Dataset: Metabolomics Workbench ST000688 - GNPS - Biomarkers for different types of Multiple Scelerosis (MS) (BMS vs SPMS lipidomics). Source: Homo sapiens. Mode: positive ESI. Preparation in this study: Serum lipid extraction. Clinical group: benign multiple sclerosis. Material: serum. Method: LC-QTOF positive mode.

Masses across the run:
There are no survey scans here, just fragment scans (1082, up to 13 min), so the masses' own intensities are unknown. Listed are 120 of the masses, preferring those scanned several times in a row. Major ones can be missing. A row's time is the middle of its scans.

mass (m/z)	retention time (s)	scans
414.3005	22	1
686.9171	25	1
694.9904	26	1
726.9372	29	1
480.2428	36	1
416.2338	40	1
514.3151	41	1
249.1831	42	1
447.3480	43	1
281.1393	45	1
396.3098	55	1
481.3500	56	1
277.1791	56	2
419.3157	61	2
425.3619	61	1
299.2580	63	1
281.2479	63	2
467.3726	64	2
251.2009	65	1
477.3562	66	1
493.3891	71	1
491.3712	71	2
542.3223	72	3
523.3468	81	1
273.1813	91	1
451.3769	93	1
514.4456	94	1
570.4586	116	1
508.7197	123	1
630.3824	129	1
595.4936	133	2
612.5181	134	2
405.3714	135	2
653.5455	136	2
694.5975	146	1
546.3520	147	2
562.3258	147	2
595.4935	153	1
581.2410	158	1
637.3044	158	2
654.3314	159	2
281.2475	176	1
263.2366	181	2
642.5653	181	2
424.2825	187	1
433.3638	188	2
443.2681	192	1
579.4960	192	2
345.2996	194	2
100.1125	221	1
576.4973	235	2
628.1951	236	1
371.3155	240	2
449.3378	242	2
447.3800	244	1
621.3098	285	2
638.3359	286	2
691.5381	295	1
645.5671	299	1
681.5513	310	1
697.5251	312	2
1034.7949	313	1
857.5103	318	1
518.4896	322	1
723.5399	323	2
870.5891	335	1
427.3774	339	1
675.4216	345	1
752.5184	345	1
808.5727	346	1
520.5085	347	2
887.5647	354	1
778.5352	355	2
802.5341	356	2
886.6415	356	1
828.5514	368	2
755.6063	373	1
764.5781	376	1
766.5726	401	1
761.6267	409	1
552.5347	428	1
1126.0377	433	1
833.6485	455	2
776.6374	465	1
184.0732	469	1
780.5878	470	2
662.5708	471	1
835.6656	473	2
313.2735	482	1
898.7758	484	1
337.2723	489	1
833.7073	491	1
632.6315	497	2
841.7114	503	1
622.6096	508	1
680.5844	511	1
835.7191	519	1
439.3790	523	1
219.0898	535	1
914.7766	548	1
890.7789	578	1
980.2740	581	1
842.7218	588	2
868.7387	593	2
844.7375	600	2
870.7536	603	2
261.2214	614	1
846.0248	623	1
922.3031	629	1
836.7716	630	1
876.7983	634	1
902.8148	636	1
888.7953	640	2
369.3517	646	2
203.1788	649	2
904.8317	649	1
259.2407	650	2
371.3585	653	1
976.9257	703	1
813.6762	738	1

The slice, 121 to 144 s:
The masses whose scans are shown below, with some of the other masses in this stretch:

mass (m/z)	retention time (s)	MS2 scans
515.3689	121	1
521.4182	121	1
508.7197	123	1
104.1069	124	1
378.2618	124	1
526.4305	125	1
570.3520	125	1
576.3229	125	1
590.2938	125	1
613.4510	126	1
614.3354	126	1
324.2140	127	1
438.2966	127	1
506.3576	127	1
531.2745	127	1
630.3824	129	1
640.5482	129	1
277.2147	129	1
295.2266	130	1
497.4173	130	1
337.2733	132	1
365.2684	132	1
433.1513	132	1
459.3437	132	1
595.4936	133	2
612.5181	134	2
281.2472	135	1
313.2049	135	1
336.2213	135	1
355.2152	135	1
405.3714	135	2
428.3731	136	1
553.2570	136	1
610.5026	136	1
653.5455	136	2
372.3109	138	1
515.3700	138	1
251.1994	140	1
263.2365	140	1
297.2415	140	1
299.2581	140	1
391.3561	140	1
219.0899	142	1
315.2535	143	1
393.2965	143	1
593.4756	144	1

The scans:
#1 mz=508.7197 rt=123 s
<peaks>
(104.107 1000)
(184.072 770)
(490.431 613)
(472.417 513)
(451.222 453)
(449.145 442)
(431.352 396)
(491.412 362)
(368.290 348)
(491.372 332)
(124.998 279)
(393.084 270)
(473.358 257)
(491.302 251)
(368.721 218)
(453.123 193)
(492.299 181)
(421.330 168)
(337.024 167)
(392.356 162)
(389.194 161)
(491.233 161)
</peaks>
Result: Low-mass fragments fit 104.107 C5H14NO+. Often a marker: 104.107 (choline); isomers are possible. No formula scored well. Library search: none.

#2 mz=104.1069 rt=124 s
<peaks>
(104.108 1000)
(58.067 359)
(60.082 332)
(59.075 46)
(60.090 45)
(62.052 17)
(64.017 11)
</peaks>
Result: Composition C5H14NO+; not identified further. This scan alone may not settle the call.

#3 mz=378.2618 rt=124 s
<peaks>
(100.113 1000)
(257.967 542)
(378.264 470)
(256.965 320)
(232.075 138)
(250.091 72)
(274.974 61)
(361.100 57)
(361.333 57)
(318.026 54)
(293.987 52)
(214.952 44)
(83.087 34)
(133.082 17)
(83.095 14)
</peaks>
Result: Likely formula C22H35NO4 ([M+H]+, ion C22H36NO4+).
Peak formulas, by exact mass: 100.113 C6H14N+; 378.264 precursor

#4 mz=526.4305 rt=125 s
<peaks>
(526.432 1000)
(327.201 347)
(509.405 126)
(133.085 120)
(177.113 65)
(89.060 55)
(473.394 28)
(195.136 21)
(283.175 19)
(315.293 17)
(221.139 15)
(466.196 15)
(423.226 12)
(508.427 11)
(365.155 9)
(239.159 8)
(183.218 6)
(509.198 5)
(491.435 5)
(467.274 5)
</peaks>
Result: Likely formula C27H56O8 ([M+NH4]+, ion C27H60NO8+).
Peak formulas, by exact mass: 283.175 C12H27O7+; 327.201 C14H31O8+; 509.405 C27H57O8+ (loss of NH3); 526.432 precursor

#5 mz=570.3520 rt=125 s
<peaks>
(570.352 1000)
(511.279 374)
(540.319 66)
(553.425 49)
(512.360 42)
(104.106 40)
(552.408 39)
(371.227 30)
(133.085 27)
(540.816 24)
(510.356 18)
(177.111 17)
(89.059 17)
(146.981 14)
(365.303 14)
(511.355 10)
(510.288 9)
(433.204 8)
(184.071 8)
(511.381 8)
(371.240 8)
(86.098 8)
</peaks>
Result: Likely formula C28H54NO7P ([M+Na]+, ion C28H54NNaO7P+). Class: Glycerophospholipids.
Peak formulas, by exact mass: 104.106 C5H14NO+; 510.356 C25H53NO7P+ (loss of C3HNa); 511.279 C25H45NaO7P+ (loss of C3H9N); 570.352 precursor

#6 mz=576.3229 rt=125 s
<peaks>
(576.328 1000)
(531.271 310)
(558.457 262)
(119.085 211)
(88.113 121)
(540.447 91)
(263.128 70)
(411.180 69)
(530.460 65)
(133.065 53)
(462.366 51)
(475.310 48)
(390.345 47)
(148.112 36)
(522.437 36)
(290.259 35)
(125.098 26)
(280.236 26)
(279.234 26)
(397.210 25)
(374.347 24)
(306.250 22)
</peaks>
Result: Low-mass fragments fit 148.112 C10H14N+, 119.085 C9H11+. No formula scored well. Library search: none.

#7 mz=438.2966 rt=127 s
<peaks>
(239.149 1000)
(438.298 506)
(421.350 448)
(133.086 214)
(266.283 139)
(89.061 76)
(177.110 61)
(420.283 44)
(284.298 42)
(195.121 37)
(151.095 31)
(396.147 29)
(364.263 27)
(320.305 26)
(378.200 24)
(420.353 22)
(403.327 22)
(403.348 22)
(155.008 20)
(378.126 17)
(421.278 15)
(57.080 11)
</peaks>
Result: Composition C21H45NO6P+; not identified further. This scan alone may not settle the call.

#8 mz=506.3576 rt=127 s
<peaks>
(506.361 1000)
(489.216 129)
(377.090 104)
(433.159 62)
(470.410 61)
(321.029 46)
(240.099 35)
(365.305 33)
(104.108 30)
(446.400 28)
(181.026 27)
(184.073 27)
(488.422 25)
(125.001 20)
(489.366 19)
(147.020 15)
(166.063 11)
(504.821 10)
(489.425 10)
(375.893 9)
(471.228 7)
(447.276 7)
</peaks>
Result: Likely formula C26H52NO6P ([M+H]+, ion C26H53NO6P+).

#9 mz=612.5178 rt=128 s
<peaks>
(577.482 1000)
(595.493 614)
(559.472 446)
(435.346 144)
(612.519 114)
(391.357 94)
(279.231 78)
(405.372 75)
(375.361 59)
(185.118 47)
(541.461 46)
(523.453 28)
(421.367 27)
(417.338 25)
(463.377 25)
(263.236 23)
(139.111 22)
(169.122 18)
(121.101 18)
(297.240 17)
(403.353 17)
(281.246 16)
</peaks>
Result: Likely formula C36H66O6 ([M+NH4]+, ion C36H70NO6+).
Peak formulas, by exact mass: 185.118 C10H17O3+; 279.231 C18H31O2+; 375.361 C26H47O+; 391.357 C26H47O2+; 405.372 C27H49O2+; 541.461 C36H61O3+; 559.472 C36H63O4+ (loss of 2 H2O + NH3); 577.482 C36H65O5+ (loss of H2O + NH3); 595.493 C36H67O6+ (loss of NH3); 612.519 precursor

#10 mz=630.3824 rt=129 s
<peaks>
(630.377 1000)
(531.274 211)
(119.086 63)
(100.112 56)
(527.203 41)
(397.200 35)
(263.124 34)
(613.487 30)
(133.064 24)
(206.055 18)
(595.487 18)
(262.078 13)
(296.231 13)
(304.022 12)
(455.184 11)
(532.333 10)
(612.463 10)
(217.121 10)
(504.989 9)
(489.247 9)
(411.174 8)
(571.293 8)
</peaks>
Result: Low-mass fragments fit 119.086 C9H11+, 100.112 C6H14N+. No formula scored well. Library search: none.

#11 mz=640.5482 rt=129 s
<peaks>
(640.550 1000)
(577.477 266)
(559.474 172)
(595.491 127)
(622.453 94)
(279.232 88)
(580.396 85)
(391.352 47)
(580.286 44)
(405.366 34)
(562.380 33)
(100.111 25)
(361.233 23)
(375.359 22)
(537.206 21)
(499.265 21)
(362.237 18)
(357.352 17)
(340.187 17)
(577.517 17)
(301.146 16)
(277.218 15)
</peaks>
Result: Losses from the precursor: C2H7N to 595.491. Low-mass fragments fit 100.111 C6H14N+. No formula scored well. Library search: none.

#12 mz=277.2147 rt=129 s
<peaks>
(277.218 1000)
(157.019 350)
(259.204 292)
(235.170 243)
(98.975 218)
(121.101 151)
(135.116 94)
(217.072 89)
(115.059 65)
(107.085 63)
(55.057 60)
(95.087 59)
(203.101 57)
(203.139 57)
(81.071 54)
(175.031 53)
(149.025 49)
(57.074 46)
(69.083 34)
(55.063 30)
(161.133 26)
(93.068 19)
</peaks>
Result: Tentative composition C18H29O2+.

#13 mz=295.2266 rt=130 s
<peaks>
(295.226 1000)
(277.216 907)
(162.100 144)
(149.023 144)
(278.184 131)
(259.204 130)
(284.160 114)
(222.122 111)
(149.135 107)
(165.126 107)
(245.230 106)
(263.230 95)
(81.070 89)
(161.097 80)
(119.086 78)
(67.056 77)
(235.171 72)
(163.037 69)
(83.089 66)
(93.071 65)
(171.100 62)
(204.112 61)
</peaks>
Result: Composition C18H31O3+; not identified further.

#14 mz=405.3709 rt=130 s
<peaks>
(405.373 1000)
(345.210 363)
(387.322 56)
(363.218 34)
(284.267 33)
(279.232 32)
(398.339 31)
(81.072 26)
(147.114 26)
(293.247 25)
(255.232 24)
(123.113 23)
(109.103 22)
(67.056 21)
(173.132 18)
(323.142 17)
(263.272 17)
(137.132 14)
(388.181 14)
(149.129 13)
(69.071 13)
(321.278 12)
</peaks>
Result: Tentative composition C27H49O2+. This scan alone may not settle the call.

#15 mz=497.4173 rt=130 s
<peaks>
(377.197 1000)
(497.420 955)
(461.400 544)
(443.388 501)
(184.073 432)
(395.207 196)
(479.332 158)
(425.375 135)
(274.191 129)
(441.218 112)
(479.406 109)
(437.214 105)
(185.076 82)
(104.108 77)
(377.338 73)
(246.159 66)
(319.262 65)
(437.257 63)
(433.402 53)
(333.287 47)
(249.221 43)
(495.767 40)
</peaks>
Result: Losses from the precursor: H2O to 479.406, 3 H2O to 443.388. No formula scored well. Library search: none.

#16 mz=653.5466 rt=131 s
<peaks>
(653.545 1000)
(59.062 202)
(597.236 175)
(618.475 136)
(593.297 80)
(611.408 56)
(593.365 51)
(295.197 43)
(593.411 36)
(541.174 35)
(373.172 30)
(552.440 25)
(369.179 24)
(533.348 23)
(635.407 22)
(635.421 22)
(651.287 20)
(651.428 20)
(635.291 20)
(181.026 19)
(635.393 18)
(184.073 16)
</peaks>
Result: Tentative composition C38H73N2O6+. Another ion of the same compound would help confirm this.

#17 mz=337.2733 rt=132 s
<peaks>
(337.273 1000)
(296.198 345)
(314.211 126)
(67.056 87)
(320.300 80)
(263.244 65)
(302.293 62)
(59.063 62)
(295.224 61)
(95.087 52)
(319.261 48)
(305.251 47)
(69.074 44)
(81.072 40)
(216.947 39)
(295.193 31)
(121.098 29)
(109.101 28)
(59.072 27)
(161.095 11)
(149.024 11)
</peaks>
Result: Tentative composition C21H37O3+.

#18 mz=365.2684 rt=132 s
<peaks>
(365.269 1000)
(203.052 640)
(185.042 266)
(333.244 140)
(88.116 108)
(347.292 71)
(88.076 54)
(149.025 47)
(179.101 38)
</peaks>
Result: Losses from the precursor: CH4O to 333.244. Low-mass fragments fit 88.076 C4H10NO+. No formula scored well. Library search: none.

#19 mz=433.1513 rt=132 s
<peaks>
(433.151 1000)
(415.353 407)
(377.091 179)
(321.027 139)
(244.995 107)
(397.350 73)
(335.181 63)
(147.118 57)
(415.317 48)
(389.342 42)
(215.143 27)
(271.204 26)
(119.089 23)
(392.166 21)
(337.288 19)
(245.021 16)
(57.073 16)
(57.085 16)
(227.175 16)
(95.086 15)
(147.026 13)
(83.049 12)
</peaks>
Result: Losses from the precursor: C4H8 to 377.091. Low-mass fragments fit 147.118 C11H15+. No formula scored well. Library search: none.

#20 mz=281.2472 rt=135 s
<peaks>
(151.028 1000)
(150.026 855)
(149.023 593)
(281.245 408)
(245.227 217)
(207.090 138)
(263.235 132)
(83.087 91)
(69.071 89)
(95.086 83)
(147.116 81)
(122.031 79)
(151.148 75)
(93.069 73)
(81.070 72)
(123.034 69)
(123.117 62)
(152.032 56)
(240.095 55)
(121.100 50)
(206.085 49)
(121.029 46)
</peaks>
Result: Losses from the precursor: H2O to 263.235, 2 H2O to 245.227. Low-mass fragments fit 151.148 C11H19+, 123.117 C9H15+, 95.086 C7H11+, 83.087 C6H11+, 81.070 C6H9+, 69.071 C5H9+. No formula scored well. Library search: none.

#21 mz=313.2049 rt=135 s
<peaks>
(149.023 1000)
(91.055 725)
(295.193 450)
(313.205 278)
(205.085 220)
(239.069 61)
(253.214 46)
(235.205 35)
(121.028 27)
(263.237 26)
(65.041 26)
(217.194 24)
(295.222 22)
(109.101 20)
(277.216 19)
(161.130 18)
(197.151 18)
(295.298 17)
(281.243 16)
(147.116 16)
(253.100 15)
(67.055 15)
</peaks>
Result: Losses from the precursor: H2O to 295.193. Low-mass fragments fit 91.055 C7H7+. Often a marker: 91.055 (benzyl or tropylium); isomers are possible. No formula scored well. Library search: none.

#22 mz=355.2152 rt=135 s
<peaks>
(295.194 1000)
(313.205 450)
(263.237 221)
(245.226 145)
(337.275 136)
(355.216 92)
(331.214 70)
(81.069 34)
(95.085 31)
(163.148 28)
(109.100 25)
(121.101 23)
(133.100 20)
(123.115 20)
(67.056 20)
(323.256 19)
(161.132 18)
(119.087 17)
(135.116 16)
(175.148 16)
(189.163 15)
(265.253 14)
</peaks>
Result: Losses from the precursor: C2H2O to 313.205, C2H4O2 to 295.194. No formula scored well. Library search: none.

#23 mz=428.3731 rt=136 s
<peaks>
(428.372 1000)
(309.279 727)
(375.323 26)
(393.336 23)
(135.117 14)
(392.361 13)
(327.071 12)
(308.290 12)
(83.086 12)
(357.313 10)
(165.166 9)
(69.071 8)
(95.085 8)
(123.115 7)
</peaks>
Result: Composition C25H50NO4+; not identified further.
Peak formulas, by exact mass: 309.279 C20H37O2+; 428.372 precursor

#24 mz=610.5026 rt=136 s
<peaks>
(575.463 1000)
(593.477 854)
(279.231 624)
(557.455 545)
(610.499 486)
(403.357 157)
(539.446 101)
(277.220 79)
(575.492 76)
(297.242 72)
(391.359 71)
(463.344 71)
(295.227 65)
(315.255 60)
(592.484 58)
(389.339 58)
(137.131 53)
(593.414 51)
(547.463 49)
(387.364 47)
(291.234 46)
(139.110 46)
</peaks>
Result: Likely formula C36H64O6 ([M+NH4]+, ion C36H68NO6+).
Peak formulas, by exact mass: 279.231 C18H31O2+; 291.234 C19H31O2+; 295.227 C18H31O3+; 297.242 C18H33O3+; 387.364 C27H47O+; 389.339 C26H45O2+; 391.359 C26H47O2+; 403.357 C27H47O2+; 539.446 C36H59O3+; 557.455 C36H61O4+ (loss of 2 H2O + NH3); 575.463 C36H63O5+ (loss of H2O + NH3); 593.477 C36H65O6+ (loss of NH3); 610.499 precursor

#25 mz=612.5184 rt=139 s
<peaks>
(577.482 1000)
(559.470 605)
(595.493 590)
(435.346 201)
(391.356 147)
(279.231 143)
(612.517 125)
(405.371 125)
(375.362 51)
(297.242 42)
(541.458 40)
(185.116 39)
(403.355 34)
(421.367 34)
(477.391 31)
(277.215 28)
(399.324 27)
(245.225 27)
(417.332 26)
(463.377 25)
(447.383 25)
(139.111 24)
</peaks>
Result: Likely formula C36H66O6 ([M+NH4]+, ion C36H70NO6+).
Peak formulas, by exact mass: 279.231 C18H31O2+; 297.242 C18H33O3+; 375.362 C26H47O+; 391.356 C26H47O2+; 405.371 C27H49O2+; 559.470 C36H63O4+ (loss of 2 H2O + NH3); 577.482 C36H65O5+ (loss of H2O + NH3); 595.493 C36H67O6+ (loss of NH3); 612.517 precursor

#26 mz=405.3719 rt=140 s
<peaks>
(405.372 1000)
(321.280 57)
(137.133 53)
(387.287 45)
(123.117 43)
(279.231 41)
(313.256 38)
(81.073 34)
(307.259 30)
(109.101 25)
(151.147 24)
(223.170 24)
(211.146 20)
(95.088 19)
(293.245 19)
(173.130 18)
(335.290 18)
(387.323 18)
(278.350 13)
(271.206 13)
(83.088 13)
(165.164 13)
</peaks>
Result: Tentative composition C27H49O2+.
Peak formulas, by exact mass: 109.101 C8H13+; 123.117 C9H15+; 137.133 C10H17+; 151.147 C11H19+; 165.164 C12H21+; 223.170 C14H23O2+; 279.231 C18H31O2+; 293.245 C19H33O2+; 321.280 C21H37O2+ (loss of C6H12); 405.372 precursor

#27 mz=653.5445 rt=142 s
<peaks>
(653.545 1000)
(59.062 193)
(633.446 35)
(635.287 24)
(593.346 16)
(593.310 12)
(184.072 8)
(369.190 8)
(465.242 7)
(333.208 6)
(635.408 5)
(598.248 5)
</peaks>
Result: Composition C38H73N2O6+; not identified further. Another ion of the same compound would help confirm this.

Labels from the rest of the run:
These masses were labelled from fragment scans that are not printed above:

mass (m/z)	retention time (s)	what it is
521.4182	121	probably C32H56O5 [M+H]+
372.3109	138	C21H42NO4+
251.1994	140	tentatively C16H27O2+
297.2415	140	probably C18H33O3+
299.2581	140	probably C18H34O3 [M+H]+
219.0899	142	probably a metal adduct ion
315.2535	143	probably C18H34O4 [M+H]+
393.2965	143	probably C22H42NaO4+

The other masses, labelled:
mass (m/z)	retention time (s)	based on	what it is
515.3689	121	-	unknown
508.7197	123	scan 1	unknown
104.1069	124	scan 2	probably C5H14NO+
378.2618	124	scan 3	probably C22H35NO4 [M+H]+
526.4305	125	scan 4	probably C27H56O8 [M+NH4]+
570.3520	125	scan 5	probably C28H54NO7P [M+Na]+
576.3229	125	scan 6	unknown
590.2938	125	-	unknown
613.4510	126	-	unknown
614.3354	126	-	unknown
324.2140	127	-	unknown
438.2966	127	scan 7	probably C21H45NO6P+
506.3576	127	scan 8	probably C26H52NO6P [M+H]+
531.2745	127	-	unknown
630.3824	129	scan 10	unknown
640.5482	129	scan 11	unknown
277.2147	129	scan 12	tentatively C18H29O2+
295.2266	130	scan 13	probably C18H31O3+
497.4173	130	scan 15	unknown
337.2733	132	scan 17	tentatively C21H37O3+
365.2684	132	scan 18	unknown
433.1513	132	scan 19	unknown
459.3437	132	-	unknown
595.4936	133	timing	probably [M+H]+ of the molecule that gives 612.5181 (C36H66O6)
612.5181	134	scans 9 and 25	probably C36H66O6 [M+NH4]+
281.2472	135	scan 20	unknown
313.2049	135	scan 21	unknown
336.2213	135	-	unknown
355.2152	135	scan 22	unknown
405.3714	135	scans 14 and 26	tentatively C27H49O2+
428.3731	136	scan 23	C25H50NO4+
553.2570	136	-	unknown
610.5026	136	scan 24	probably C36H64O6 [M+NH4]+
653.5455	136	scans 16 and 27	tentatively C38H73N2O6+
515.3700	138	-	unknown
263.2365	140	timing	probably [M+H-2H2O]+ of the molecule that gives 299.2581 (C18H34O3)
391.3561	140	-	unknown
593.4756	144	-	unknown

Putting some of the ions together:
- At 134 s, 2 masses probably come from one molecule, C36H66O6: 612.5181 [M+NH4]+ and 595.4936 [M+H]+.
- At 140 s, 2 masses probably come from one molecule, C18H34O3: 299.2581 [M+H]+ and 263.2365 [M+H-2H2O]+.